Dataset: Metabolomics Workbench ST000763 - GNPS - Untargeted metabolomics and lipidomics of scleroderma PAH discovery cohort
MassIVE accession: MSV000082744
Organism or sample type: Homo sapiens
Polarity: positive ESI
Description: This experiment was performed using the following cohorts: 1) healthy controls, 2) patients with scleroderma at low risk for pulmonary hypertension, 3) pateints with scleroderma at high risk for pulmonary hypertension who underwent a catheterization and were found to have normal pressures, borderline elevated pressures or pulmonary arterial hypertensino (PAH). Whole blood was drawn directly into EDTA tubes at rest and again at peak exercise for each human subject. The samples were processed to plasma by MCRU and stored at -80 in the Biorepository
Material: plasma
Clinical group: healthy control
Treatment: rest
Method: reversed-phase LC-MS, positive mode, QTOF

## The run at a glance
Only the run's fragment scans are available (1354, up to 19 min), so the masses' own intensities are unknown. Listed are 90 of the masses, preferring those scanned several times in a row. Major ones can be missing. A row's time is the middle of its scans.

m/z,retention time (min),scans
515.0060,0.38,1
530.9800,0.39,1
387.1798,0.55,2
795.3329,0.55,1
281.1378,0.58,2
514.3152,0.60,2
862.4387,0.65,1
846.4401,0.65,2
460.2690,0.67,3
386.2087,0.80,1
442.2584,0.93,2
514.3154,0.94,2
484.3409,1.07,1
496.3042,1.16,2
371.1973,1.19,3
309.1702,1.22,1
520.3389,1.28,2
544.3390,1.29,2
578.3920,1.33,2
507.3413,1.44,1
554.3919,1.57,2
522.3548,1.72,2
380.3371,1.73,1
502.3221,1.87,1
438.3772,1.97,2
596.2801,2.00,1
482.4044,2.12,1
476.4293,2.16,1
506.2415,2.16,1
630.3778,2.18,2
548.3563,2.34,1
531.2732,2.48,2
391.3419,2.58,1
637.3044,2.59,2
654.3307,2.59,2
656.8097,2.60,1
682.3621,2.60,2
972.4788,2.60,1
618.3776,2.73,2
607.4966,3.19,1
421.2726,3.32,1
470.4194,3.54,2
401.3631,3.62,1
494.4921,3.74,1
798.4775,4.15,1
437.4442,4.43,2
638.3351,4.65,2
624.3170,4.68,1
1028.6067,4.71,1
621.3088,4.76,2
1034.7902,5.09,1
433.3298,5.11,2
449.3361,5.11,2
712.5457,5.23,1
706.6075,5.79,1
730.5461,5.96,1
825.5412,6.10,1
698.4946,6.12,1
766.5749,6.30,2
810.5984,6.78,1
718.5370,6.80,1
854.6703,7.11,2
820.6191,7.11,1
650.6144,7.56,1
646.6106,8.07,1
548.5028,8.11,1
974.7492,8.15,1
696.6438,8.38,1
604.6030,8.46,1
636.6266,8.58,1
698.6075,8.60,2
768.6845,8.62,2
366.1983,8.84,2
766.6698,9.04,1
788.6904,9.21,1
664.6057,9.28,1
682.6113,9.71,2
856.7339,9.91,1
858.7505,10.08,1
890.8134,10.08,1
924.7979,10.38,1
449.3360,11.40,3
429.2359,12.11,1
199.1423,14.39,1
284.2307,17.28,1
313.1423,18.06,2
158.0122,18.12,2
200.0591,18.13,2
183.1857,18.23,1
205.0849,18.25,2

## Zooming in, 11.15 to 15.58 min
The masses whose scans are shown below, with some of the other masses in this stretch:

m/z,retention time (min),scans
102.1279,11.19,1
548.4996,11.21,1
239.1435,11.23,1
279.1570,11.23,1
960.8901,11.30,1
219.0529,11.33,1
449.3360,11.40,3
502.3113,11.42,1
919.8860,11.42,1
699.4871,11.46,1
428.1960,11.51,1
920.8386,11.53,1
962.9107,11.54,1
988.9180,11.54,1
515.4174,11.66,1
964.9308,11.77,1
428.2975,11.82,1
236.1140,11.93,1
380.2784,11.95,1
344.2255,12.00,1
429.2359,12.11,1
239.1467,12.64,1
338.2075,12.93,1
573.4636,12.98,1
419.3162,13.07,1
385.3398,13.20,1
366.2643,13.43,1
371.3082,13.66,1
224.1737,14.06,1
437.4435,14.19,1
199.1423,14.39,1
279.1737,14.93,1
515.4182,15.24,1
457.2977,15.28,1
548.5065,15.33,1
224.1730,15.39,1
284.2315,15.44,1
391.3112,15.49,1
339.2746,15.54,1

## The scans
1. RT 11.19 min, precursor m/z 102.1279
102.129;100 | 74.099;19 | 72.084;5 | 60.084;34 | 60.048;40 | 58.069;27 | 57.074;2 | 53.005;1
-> Best ion formula, uncertain: C6H16N+. Some main peaks are unassigned, so the spectrum may be mixed.

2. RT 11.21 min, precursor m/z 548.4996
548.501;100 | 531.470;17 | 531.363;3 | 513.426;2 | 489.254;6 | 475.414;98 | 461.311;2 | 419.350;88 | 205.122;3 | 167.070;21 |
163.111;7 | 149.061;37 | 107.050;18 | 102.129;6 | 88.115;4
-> [M+NH4]+ of C35H62O3; probably Irganox 1076, CCCCCCCCCCCCCCCCCCOC(=O)CCc1cc(C(C)(C)C)c(O)c(C(C)(C)C)c1 or a near isomer. (p = 0.87). Class: Fatty Acyls.
Chance of each structure for C35H62O3 [M+NH4]+:
- Irganox 1076, CCCCCCCCCCCCCCCCCCOC(=O)CCc1cc(C(C)(C)C)c(O)c(C(C)(C)C)c1: 45%
- octadecyl 3-(2,3-ditert-butyl-4-hydroxyphenyl)propanoate, CCCCCCCCCCCCCCCCCCOC(=O)CCc1ccc(O)c(C(C)(C)C)c1C(C)(C)C: 3%
- something else: 52%
Assigned peaks:
- m/z 107.050 C7H7O+
- m/z 149.061 C9H9O2+
- m/z 163.111 C11H15O+
- m/z 167.070 C9H11O3+
- m/z 419.350 C27H47O3+
- m/z 475.414 C31H55O3+
- m/z 548.501 precursor

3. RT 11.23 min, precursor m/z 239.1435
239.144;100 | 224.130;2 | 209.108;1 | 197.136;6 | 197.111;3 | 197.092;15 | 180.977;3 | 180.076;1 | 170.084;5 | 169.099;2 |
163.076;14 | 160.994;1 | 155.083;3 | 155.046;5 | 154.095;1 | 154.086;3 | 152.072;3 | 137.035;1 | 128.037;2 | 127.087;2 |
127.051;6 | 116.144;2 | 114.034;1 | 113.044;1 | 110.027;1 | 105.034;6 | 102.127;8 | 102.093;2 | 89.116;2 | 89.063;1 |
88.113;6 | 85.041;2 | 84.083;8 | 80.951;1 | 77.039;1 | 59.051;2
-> Low-mass fragments fit 116.144 C7H18N+, 102.127 C6H16N+, 88.113 C5H14N+, 77.039 C6H5+.

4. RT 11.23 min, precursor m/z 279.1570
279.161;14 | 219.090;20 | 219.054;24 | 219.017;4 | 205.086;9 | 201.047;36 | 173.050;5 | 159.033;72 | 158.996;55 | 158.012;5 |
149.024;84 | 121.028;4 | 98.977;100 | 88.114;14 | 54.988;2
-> Reads as calcium adduct ion (CaC10H27N2O4+). (p = 0.73)

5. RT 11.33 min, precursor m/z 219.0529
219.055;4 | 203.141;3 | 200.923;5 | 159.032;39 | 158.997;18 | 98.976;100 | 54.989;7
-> Reads as metal adduct ion. (p = 0.60)

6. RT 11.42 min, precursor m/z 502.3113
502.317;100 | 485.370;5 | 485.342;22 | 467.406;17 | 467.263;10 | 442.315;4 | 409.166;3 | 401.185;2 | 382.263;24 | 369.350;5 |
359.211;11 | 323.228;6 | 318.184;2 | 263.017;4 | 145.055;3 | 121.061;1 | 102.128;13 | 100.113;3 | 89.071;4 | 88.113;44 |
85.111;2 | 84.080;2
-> Low-mass fragments fit 102.128 C6H16N+, 100.113 C6H14N+, 89.071 C3H9N2O+, 88.113 C5H14N+.

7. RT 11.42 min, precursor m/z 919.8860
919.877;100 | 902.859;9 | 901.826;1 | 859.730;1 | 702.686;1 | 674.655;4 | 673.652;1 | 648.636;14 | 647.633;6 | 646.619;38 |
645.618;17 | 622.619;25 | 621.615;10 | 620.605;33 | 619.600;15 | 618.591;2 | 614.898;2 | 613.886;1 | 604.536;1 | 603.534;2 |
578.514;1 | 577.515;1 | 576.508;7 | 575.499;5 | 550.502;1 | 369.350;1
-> Best ion formula, uncertain: C59H116NO5+. The selected precursor is its M+1 isotope peak.

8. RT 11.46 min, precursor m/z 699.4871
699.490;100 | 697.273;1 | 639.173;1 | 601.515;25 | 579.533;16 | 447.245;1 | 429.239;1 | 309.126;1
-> Best ion formula, uncertain: C37H73NaO8P+. This scan alone may not settle the call. (p = 0.68).
Assigned peaks:
- m/z 579.533 C35H72NaO4+
- m/z 601.515 C37H70NaO4+
- m/z 699.490 precursor

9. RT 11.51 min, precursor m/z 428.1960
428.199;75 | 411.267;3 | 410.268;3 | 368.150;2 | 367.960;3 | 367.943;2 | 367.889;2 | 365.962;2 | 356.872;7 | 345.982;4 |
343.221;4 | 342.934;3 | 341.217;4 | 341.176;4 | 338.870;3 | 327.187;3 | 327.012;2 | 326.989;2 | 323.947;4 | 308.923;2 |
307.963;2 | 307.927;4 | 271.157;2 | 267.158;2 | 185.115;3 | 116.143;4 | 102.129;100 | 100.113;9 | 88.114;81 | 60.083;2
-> Low-mass fragments fit 102.129 C6H16N+, 100.113 C6H14N+.

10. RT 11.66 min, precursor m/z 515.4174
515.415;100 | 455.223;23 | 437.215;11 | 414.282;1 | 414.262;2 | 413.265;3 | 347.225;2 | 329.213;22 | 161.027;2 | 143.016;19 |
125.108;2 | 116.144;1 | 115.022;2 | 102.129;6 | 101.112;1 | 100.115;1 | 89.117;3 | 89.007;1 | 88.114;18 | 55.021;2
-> Low-mass fragments fit 125.108 C7H13N2+, 102.129 C6H16N+.

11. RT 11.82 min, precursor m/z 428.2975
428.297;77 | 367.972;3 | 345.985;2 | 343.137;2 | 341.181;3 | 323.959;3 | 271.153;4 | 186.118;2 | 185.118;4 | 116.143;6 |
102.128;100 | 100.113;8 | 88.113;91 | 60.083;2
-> Low-mass fragments fit 116.143 C7H18N+, 102.128 C6H16N+, 100.113 C6H14N+, 88.113 C5H14N+. Formula candidates: C23H42NO6+ 0.28.

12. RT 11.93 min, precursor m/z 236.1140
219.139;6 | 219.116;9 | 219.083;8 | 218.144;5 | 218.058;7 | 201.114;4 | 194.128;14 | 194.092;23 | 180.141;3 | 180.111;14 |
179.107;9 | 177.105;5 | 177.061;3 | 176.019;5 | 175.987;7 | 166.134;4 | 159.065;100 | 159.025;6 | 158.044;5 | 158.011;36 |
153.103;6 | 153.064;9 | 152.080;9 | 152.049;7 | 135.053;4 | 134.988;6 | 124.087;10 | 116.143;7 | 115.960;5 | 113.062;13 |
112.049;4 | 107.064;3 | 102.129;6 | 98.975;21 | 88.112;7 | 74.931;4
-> Low-mass fragments fit 153.103 C8H13N2O+, 116.143 C7H18N+, 102.129 C6H16N+, 88.112 C5H14N+.

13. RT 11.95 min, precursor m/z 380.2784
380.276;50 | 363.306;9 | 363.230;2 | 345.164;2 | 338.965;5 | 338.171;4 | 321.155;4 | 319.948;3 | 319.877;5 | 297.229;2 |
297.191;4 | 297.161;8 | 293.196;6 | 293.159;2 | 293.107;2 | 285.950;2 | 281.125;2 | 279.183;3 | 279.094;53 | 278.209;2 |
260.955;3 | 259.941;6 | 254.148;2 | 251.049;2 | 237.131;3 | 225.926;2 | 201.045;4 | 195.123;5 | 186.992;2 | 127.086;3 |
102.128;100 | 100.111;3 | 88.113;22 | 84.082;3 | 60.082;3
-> Low-mass fragments fit 102.128 C6H16N+, 88.113 C5H14N+.

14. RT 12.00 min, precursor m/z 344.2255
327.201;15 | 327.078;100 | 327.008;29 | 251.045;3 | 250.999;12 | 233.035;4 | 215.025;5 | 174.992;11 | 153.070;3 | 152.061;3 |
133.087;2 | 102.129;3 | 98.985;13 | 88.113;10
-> Best ion formula, uncertain: C14H34NO8+. The call may need more than this one scan. Some main peaks are unassigned, so the spectrum may be mixed.

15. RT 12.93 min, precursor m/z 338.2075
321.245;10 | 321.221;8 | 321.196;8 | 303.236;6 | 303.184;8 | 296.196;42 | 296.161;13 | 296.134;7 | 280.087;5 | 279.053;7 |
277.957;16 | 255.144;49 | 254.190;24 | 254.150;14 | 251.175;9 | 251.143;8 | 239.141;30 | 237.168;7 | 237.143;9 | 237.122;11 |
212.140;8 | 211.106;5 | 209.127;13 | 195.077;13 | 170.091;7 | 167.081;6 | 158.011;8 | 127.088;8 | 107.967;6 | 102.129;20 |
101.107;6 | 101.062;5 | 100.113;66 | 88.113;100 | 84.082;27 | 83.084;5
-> Precursor loses C3H6 to 296.161. Low-mass fragments fit 101.107 C5H13N2+, 100.113 C6H14N+, 88.113 C5H14N+, 84.082 C5H10N+. Possible markers: 84.082 (lysine or pipecolate immonium).

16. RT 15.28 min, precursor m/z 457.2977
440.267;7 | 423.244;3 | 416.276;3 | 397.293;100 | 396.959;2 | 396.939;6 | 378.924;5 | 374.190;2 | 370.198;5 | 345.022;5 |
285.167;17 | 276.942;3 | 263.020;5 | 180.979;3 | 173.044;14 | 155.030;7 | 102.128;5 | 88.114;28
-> Formula candidates: C22H41N4O6+ 0.20.

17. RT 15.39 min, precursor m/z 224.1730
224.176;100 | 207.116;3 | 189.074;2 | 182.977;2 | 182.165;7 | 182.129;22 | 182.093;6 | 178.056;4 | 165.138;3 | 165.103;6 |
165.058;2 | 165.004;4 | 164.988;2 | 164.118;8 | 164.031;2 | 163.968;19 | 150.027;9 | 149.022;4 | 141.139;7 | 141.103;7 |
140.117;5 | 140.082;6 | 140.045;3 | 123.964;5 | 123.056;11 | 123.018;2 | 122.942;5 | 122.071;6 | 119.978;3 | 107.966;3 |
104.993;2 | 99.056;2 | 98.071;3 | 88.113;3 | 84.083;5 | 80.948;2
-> Low-mass fragments fit 141.139 C8H17N2+, 88.113 C5H14N+.

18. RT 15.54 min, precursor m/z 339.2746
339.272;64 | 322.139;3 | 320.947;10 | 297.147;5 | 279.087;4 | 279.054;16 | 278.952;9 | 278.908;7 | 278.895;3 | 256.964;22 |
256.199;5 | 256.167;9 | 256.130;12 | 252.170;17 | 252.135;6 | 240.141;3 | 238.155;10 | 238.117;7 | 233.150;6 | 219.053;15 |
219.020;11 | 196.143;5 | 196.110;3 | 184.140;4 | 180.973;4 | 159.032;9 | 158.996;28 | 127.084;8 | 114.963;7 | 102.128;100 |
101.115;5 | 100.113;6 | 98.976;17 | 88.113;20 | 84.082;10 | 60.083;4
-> Low-mass fragments fit 102.128 C6H16N+, 100.113 C6H14N+, 88.113 C5H14N+.

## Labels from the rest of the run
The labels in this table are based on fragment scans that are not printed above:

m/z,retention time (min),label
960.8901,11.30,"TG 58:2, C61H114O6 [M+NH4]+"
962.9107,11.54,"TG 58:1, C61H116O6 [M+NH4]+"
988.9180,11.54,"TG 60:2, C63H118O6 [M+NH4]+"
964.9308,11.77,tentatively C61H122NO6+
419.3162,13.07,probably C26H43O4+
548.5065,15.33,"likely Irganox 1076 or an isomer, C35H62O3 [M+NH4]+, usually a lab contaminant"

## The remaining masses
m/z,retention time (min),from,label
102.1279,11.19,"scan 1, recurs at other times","tentatively C6H16N+ (the spectrum may be mixed) (perhaps background, or a peak's tail)"
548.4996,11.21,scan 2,"likely Irganox 1076 or an isomer, C35H62O3 [M+NH4]+, usually a lab contaminant"
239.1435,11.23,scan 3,unassigned
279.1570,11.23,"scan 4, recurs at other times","probably a calcium adduct ion (perhaps background, or a peak's tail)"
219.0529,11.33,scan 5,probably a metal adduct ion
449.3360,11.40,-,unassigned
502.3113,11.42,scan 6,unassigned
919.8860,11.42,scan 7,perhaps an isotope peak of C59H116NO5+
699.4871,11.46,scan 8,tentatively C37H73NaO8P+
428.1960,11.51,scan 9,unassigned
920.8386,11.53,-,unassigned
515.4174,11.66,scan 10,unassigned
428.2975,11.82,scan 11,unassigned
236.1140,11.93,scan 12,unassigned
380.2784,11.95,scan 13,unassigned
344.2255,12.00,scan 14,tentatively C14H34NO8+ (the spectrum may be mixed)
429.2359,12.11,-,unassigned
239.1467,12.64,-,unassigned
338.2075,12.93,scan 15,unassigned
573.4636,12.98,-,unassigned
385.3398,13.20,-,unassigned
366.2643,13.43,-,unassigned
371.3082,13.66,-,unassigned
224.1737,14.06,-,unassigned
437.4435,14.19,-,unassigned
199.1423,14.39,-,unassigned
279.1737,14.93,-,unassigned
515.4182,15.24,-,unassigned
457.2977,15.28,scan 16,unassigned
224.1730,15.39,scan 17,unassigned
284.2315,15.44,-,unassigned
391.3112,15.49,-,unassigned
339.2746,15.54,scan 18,unassigned